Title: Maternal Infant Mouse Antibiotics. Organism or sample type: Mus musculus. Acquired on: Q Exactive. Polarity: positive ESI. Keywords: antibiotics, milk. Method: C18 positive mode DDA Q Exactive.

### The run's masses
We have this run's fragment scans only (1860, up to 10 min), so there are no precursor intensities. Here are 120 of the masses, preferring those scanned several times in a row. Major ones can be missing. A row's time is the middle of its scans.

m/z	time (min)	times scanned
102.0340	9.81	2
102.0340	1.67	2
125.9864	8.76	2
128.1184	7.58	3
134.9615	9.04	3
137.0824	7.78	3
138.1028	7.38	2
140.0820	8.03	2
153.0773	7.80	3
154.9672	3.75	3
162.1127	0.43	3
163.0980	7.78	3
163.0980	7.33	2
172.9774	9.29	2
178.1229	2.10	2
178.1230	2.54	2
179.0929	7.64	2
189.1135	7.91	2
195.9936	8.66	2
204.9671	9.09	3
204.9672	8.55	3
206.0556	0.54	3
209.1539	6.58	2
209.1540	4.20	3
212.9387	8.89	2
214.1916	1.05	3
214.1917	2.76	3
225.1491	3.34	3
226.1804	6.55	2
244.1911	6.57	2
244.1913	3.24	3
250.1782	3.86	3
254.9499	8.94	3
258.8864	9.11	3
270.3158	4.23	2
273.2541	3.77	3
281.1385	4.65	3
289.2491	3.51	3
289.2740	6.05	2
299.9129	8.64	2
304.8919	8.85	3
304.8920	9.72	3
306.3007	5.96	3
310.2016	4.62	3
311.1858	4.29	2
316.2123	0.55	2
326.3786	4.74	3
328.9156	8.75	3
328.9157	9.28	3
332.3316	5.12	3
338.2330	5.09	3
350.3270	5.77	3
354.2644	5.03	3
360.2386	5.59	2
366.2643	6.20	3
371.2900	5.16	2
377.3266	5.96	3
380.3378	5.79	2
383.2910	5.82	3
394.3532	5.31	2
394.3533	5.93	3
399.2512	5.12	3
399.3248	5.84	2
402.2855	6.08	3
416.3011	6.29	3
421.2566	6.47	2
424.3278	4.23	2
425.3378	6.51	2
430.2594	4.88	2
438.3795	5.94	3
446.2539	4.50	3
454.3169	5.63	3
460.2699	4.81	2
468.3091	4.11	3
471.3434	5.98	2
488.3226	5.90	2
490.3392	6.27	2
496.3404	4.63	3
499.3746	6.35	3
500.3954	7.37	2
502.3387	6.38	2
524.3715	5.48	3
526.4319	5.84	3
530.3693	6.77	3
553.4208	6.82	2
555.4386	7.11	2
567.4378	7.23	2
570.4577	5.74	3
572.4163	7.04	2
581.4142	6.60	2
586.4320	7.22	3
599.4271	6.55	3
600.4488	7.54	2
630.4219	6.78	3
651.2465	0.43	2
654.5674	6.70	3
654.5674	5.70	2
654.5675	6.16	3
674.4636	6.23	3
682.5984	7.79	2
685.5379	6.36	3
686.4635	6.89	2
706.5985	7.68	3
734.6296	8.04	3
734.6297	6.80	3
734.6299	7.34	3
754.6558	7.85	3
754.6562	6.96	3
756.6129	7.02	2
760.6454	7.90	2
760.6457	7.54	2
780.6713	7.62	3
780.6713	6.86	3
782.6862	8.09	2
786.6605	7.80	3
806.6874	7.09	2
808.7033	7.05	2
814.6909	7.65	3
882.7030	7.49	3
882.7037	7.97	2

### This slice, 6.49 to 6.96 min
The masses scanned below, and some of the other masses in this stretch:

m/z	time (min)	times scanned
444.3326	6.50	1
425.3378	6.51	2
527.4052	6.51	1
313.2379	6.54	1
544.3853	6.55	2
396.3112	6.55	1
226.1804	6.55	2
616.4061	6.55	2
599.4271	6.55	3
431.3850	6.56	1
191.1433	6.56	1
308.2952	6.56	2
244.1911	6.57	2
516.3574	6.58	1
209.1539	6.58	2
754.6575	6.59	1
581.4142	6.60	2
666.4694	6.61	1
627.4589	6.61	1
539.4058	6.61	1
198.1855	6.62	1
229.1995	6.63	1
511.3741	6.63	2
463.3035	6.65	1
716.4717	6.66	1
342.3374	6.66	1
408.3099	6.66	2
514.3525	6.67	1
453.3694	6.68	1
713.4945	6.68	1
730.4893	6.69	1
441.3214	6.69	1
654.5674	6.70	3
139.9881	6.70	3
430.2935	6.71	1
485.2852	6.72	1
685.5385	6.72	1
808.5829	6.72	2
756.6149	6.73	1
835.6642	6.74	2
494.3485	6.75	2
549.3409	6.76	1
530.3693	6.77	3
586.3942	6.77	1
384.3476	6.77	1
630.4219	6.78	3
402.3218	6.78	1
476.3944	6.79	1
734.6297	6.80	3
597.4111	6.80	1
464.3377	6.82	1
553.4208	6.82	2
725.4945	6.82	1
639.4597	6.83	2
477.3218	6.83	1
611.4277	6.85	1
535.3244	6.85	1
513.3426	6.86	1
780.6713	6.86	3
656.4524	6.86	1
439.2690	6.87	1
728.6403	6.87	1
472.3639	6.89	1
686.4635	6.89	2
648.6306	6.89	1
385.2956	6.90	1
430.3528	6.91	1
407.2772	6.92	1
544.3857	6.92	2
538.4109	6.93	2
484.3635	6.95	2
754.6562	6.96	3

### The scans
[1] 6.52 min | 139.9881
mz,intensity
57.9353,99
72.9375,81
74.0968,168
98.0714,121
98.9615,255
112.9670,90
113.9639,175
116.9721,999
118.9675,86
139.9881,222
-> Likely inorganic or metal-containing ion. Confidence 0.80.

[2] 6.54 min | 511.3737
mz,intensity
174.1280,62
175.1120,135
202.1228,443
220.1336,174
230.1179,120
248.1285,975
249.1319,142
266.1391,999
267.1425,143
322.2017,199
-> Tentative formulas, best first: C28H51N2O6+ 0.11. By mass alone: 174.1280 C12H16N+.

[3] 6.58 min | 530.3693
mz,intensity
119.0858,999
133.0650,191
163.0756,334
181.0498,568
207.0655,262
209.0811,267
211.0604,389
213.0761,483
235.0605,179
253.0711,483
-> Tentative composition C28H52NO8+. Confidence 0.54.
Peaks: 119.0858: C9H11+; 133.0650: C9H9O+; 163.0756: C10H11O2+; 181.0498: C9H9O4+; 207.0655: C11H11O4+; 209.0811: C11H13O4+; 211.0604: C10H11O5+; 213.0761: C10H13O5+; 235.0605: C12H11O5+; 253.0711: C12H13O6+

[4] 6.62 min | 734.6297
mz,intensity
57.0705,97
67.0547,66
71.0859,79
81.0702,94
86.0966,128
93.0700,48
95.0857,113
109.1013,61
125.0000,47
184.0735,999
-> By mass alone: 109.1013 C8H13+, 95.0857 C7H11+, 86.0966 C5H12N+, 81.0702 C6H9+, 71.0859 C5H11+, 67.0547 C5H7+.

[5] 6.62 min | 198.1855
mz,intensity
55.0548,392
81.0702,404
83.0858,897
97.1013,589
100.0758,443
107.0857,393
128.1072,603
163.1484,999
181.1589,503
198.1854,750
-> The ion is C12H24NO+. Confidence 1.00.
Peaks: 55.0548: C4H7+; 81.0702: C6H9+; 83.0858: C6H11+; 97.1013: C7H13+; 100.0758: C5H10NO+ (C7H14 lost); 107.0857: C8H11+; 128.1072: C7H14NO+ (C5H10 lost); 163.1484: C12H19+ (H2O + NH3 lost); 181.1589: C12H21O+ (NH3 lost); 198.1854: C12H24NO+ precursor

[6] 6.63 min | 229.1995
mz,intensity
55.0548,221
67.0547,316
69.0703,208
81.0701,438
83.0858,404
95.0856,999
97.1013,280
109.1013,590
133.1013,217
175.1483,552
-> The ion is C13H26NO2+. Confidence 0.98. Likely class: Fatty Acyls. The selected precursor is its M+1 isotope peak.

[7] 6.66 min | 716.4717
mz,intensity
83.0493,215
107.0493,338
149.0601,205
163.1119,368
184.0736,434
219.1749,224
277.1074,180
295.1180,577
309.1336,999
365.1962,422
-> By mass alone: 163.1119 C11H15O+, 107.0493 C7H7O+, 83.0493 C5H7O+.

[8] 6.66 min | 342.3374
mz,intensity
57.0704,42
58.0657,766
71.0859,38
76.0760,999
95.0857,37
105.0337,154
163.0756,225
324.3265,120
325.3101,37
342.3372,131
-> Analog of Lauric isopropanolamide (CCCCCCCCCCCC(=O)NCC(C)O); mass difference +84.0939, +C6H12. Formula C21H43NO2, [M+H]+. Reads as C6H12 more (longer chain). The link is tentative.
Peaks: 57.0704: C4H9+; 58.0657: C3H8N+; 71.0859: C5H11+; 76.0760: C3H10NO+; 95.0857: C7H11+; 324.3265: C21H42NO+ (H2O lost); 325.3101: C21H41O2+ (NH3 lost); 342.3372: C21H44NO2+ precursor

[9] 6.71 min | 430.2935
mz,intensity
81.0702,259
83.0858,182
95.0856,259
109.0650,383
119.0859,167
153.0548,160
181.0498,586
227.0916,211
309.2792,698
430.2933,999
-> Likely formula C24H41NO4 ([M+Na]+, ion C24H41NNaO4+). Another ion of the same compound would help confirm this. Confidence 0.84.
Peaks: 81.0702: C6H9+; 83.0858: C6H11+; 95.0856: C7H11+; 109.0650: C7H9O+; 119.0859: C9H11+; 153.0548: C8H9O3+; 181.0498: C9H9O4+; 309.2792: C20H37O2+; 430.2933: C24H41NNaO4+ precursor

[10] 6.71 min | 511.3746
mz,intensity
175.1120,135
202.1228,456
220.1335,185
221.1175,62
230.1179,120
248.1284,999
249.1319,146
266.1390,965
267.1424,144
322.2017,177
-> Tentative composition C28H51N2O6+. Another ion of the same compound would help confirm this. Confidence 0.85.
Peaks: 175.1120: C12H15O+; 202.1228: C13H16NO+; 220.1335: C13H18NO2+; 221.1175: C13H17O3+; 230.1179: C14H16NO2+; 248.1284: C14H18NO3+; 266.1390: C14H20NO4+; 322.2017: C18H28NO4+

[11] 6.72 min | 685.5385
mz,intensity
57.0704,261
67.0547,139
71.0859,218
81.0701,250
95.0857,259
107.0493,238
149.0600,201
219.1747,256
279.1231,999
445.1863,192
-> Tentative composition C41H74NaO6+.
Peaks: 57.0704: C4H9+; 67.0547: C5H7+; 71.0859: C5H11+; 81.0701: C6H9+; 95.0857: C7H11+; 107.0493: C7H7O+; 149.0600: C9H9O2+; 219.1747: C15H23O+; 279.1231: C15H19O5+

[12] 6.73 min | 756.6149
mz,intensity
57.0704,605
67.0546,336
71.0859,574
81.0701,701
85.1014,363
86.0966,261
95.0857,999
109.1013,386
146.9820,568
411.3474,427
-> Tentative composition C45H83NNaO6+. Another ion of the same compound would help confirm this. Confidence 0.88.
Peaks: 57.0704: C4H9+; 67.0546: C5H7+; 71.0859: C5H11+; 81.0701: C6H9+; 85.1014: C6H13+; 86.0966: C5H12N+; 95.0857: C7H11+; 109.1013: C8H13+; 411.3474: C25H47O4+

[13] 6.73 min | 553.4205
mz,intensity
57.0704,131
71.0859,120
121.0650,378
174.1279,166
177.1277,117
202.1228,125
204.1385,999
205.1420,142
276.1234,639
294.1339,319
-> Tentative formulas, best first: C31H57N2O6+ 0.13. By mass alone: 174.1279 C12H16N+, 121.0650 C8H9O+, 71.0859 C5H11+.

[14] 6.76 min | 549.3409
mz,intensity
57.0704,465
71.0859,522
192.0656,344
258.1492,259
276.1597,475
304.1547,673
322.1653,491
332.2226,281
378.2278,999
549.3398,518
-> Tentative composition C29H50NaO8+. A better scan would help confirm this.

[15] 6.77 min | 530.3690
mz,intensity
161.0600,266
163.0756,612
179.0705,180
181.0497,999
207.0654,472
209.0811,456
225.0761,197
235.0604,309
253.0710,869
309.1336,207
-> Likely formula C28H48O8 ([M+NH4]+, ion C28H52NO8+). Confidence 0.87.
Peaks: 161.0600: C10H9O2+; 163.0756: C10H11O2+; 179.0705: C10H11O3+; 181.0497: C9H9O4+; 207.0654: C11H11O4+; 209.0811: C11H13O4+; 225.0761: C11H13O5+; 235.0604: C12H11O5+; 253.0710: C12H13O6+

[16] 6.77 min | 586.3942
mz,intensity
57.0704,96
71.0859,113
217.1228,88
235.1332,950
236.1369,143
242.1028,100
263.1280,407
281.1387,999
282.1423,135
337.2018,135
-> By mass alone: 71.0859 C5H11+, 57.0704 C4H9+.

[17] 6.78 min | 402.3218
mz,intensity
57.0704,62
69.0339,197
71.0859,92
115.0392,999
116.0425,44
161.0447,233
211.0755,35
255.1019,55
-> The ion is C22H44NO5+. Confidence 1.00.
Peaks: 57.0704: C4H9+; 69.0339: C4H5O+; 71.0859: C5H11+; 115.0392: C5H7O3+; 161.0447: C6H9O5+

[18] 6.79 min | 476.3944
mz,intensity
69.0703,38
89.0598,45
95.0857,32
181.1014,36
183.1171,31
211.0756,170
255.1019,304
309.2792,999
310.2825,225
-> The ion is C26H54NO6+. Some main peaks are unassigned, so the spectrum may be mixed.

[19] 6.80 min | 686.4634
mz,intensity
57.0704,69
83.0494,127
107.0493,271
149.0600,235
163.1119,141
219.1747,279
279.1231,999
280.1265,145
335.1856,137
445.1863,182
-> Likely formula C40H60O8 ([M+NH4]+, ion C40H64NO8+). Confidence 0.84. Likely class: Benzene and substituted derivatives.
Peaks: 57.0704: C4H9+; 83.0494: C5H7O+; 107.0493: C7H7O+; 149.0600: C9H9O2+; 163.1119: C11H15O+; 219.1747: C15H23O+; 279.1231: C15H19O5+; 335.1856: C19H27O5+; 445.1863: C24H29O8+
Chance of each structure for C40H60O8 [M+NH4]+: CC(C)(C)c1cc(CCC(=O)OCC2(COC(=O)CCc3cc(C(C)(C)C)c(O)c(C(C)(C)C)c3)COCOC2)cc(C(C)(C)C)c1O (in silico), p=0.14; CC(COC=O)(COC(=O)CCc1cc(C(C)(C)C)c(O)c(C(C)(C)C)c1)COC(=O)CCc1cc(C(C)(C)C)c(O)c(C(C)(C)C)c1, p=0.05; not listed, p=0.81

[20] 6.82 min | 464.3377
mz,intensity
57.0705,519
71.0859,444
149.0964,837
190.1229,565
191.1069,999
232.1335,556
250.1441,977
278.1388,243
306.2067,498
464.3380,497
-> Tentative composition C27H46NO5+. Confidence 0.81.
Peaks: 57.0705: C4H9+; 71.0859: C5H11+; 149.0964: C10H13O+; 190.1229: C12H16NO+; 191.1069: C12H15O2+; 232.1335: C14H18NO2+; 250.1441: C14H20NO3+; 278.1388: C15H20NO4+; 306.2067: C18H28NO3+; 464.3380: C27H46NO5+ precursor

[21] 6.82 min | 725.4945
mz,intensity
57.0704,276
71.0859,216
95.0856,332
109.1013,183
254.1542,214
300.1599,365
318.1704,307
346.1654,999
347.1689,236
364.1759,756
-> By mass alone: 109.1013 C8H13+, 95.0856 C7H11+, 71.0859 C5H11+.

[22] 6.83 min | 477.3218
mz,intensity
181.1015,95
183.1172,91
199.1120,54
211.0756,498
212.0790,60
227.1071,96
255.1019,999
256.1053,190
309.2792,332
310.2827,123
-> Tentative composition C28H45O6+. Confidence 0.54.
Peaks: 181.1015: C14H13+; 183.1172: C14H15+; 199.1120: C14H15O+; 211.0756: C14H11O2+; 227.1071: C15H15O2+; 255.1019: C16H15O3+; 309.2792: C20H37O2+

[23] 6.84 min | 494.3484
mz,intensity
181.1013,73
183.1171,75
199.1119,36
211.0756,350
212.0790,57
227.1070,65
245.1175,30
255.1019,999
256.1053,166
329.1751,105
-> Likely formula C28H44O6 ([M+NH4]+, ion C28H48NO6+). Confidence 0.93. Likely class: Fatty Acyls.
Peaks: 181.1013: C14H13+; 183.1171: C14H15+; 211.0756: C14H11O2+; 227.1070: C15H15O2+; 255.1019: C16H15O3+

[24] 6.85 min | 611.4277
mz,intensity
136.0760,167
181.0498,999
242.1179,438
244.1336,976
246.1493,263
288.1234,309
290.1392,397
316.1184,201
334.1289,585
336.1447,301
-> Tentative composition C33H59N2O8+. Another ion of the same compound would help confirm this. Confidence 0.56.
Peaks: 136.0760: C8H10NO+; 181.0498: C9H9O4+; 242.1179: C15H16NO2+; 244.1336: C15H18NO2+; 246.1493: C15H20NO2+; 288.1234: C16H18NO4+; 290.1392: C16H20NO4+; 316.1184: C17H18NO5+; 334.1289: C17H20NO6+; 336.1447: C17H22NO6+

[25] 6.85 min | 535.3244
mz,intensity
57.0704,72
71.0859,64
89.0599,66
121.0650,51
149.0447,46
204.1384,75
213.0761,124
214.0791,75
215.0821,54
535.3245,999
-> Likely formula C28H48O8 ([M+Na]+, ion C28H48NaO8+). Another ion of the same compound would help confirm this. Confidence 0.82.
Peaks: 57.0704: C4H9+; 71.0859: C5H11+; 121.0650: C8H9O+; 149.0447: C5H9O5+; 213.0761: C10H13O5+; 535.3245: C28H48NaO8+ precursor

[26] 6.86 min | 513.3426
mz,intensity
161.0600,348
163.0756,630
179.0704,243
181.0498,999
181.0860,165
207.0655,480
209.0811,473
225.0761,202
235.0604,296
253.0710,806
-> Appears at about the same time as scan 25, and together they fit one molecule, C28H48O8, as [M+Na]+ there and [M+H]+ here. That would make the ion C28H49O8+.
Peaks: 161.0600: C10H9O2+; 163.0756: C10H11O2+; 179.0704: C10H11O3+; 181.0498: C9H9O4+; 181.0860: C10H13O3+; 207.0655: C11H11O4+; 209.0811: C11H13O4+; 225.0761: C11H13O5+; 235.0604: C12H11O5+; 253.0710: C12H13O6+

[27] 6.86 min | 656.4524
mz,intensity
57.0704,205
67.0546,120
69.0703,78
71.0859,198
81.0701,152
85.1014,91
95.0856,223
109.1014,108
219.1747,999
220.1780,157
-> By mass alone: 109.1014 C8H13+, 95.0856 C7H11+, 85.1014 C6H13+, 81.0701 C6H9+, 71.0859 C5H11+, 69.0703 C5H9+, 67.0546 C5H7+, 57.0704 C4H9+.

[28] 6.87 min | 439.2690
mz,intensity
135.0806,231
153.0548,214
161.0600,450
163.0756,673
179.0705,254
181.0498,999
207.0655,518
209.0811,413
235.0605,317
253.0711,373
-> Tentative formulas, best first: C24H39O7+ 0.53. Top candidate: [M+H]+ of C24H38O7. Assuming C24H39O7+: assigned product ions: 253.0711 C12H13O6+, 235.0605 C12H11O5+, 209.0811 C11H13O4+, 207.0655 C11H11O4+, 181.0498 C9H9O4+, 179.0705 C10H11O3+, 163.0756 C10H11O2+, 161.0600 C10H9O2+, 153.0548 C8H9O3+, 135.0806 C9H11O+.

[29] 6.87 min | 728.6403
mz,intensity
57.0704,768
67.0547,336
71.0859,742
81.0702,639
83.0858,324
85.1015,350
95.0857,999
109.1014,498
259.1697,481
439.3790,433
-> Tentative composition C43H86NO7+. Another ion of the same compound would help confirm this. Confidence 0.64.
Peaks: 57.0704: C4H9+; 67.0547: C5H7+; 71.0859: C5H11+; 81.0702: C6H9+; 83.0858: C6H11+; 85.1015: C6H13+; 95.0857: C7H11+; 109.1014: C8H13+; 259.1697: C17H23O2+; 439.3790: C27H51O4+

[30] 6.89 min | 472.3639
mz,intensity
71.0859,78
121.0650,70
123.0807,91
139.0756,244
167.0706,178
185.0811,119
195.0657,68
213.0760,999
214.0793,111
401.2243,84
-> Likely formula C26H46O6 ([M+NH4]+, ion C26H50NO6+). A better scan would help confirm this. Confidence 0.87.
Peaks: 71.0859: C5H11+; 121.0650: C8H9O+; 123.0807: C8H11O+; 139.0756: C8H11O2+; 167.0706: C9H11O3+; 185.0811: C9H13O4+; 195.0657: C10H11O4+; 213.0760: C10H13O5+

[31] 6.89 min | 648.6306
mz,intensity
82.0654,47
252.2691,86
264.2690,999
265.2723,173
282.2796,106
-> ceramide; Cer 18:1;O2/24:1; C42H81NO3; [M+H]+. Double-bond positions are not determined.
Peaks: 82.0654: C5H8N+; 252.2691: C17H34N+; 264.2690: C18H34N+; 282.2796: C18H36NO+

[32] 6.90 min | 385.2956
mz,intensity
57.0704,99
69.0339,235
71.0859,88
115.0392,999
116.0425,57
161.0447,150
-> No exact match. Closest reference: aminoadipic acid-C17:0, CCCCCCCCCCCCCCCCC(=O)NC(CCCC(=O)O)C(=O)O ([M+H]+ 414.3214), shifted by -29.0265 (-CH3N). That gives C22H40O5 ([M+H]+). The formula is firmer than the structure.
Peaks: 57.0704: C4H9+; 69.0339: C4H5O+; 71.0859: C5H11+; 115.0392: C5H7O3+

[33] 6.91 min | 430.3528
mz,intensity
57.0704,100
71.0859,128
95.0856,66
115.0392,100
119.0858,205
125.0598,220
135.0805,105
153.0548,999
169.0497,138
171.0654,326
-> Tentative composition C24H48NO5+. Another ion of the same compound would help confirm this. Confidence 0.51.
Peaks: 57.0704: C4H9+; 71.0859: C5H11+; 95.0856: C7H11+; 115.0392: C5H7O3+; 119.0858: C9H11+; 125.0598: C7H9O2+; 135.0805: C9H11O+; 153.0548: C8H9O3+; 169.0497: C8H9O4+; 171.0654: C8H11O4+

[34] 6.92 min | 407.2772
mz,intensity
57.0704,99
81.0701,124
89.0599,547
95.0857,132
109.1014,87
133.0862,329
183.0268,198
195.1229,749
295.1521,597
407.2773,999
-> Elutes with scan 32, and together they fit one molecule, C22H40O5, as [M+H]+ there and [M+Na]+ here. The ion is then C22H40NaO5+.
Peaks: 57.0704: C4H9+; 81.0701: C6H9+; 95.0857: C7H11+; 109.1014: C8H13+; 183.0268: C6H8NaO5+; 195.1229: C8H19O5+; 295.1521: C14H24NaO5+; 407.2773: C22H40NaO5+ precursor

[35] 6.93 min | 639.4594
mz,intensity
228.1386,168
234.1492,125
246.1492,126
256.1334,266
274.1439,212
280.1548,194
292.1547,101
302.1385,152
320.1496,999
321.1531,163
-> Tentative formulas, best first: C35H63N2O8+ 0.45.

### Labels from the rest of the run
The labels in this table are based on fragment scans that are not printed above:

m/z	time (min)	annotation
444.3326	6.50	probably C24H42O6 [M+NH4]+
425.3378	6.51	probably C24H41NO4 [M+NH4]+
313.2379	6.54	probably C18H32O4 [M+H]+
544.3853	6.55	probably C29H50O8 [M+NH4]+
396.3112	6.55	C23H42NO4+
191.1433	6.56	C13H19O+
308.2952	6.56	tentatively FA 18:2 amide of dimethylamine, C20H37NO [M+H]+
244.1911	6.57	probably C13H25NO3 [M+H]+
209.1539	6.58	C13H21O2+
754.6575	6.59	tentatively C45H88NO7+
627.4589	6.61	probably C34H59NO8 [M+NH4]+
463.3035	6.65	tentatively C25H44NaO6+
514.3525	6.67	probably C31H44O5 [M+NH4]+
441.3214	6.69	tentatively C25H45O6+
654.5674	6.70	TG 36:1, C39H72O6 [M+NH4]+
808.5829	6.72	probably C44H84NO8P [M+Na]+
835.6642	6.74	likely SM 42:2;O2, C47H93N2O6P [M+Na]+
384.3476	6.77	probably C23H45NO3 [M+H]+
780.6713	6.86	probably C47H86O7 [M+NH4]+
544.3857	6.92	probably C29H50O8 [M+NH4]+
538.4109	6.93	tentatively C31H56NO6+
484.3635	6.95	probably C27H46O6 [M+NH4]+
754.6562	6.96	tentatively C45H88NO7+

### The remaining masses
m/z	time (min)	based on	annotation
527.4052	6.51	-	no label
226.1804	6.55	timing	probably [M+H-H2O]+ of the molecule that gives 244.1911 (C13H25NO3)
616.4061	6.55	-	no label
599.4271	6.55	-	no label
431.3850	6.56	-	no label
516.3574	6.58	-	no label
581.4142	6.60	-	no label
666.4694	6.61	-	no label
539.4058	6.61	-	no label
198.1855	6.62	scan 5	C12H24NO+
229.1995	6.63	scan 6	perhaps an isotope peak of C13H26NO2+
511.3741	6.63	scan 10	tentatively C28H51N2O6+
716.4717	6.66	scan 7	no label
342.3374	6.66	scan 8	probably C21H43NO2 [M+H]+
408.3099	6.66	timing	probably [M+H]+ of the molecule that gives 430.2935 (C24H41NO4)
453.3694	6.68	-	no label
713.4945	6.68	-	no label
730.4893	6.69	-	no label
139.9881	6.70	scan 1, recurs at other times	probably an inorganic or metal-containing ion (perhaps background, or a peak's tail)
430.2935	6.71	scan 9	probably C24H41NO4 [M+Na]+
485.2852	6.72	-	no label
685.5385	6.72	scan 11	tentatively C41H74NaO6+
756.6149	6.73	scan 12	tentatively C45H83NNaO6+
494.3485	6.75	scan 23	probably C28H44O6 [M+NH4]+
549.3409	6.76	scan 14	tentatively C29H50NaO8+
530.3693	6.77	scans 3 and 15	probably C28H48O8 [M+NH4]+
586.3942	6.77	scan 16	no label
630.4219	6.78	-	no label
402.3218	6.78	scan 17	C22H44NO5+
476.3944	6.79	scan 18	probably C26H54NO6+ (the spectrum may be mixed)
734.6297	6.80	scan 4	no label
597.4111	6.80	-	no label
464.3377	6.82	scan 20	tentatively C27H46NO5+
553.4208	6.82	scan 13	no label
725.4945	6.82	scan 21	no label
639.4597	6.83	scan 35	no label
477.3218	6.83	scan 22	tentatively C28H45O6+
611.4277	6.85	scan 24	tentatively C33H59N2O8+
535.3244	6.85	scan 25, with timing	probably [M+Na]+ of the molecule that gives 513.3426 (C28H48O8)
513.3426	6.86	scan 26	probably C28H48O8 [M+H]+
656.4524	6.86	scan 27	no label
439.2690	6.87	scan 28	no label
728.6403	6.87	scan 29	tentatively C43H86NO7+
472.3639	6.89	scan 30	probably C26H46O6 [M+NH4]+
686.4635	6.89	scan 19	probably C40H60O8 [M+NH4]+
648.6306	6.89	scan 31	Cer 18:1;O2/24:1, C42H81NO3 [M+H]+
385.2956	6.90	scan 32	probably C22H40O5 [M+H]+
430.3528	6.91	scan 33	tentatively C24H48NO5+
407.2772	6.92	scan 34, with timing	probably [M+Na]+ of the molecule that gives 385.2956 (C22H40O5)

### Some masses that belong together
- At 6.57 min, 2 masses probably come from one molecule, C13H25NO3: 244.1911 [M+H]+ and 226.1804 [M+H-H2O]+.
- At 6.71 min, 2 masses probably come from one molecule, C24H41NO4: 430.2935 [M+Na]+ and 408.3099 [M+H]+.
- At 6.86 min, 2 masses probably come from one molecule, C28H48O8: 513.3426 [M+H]+ and 535.3244 [M+Na]+.
- At 6.90 min, 2 masses probably come from one molecule, C22H40O5: 385.2956 [M+H]+ and 407.2772 [M+Na]+.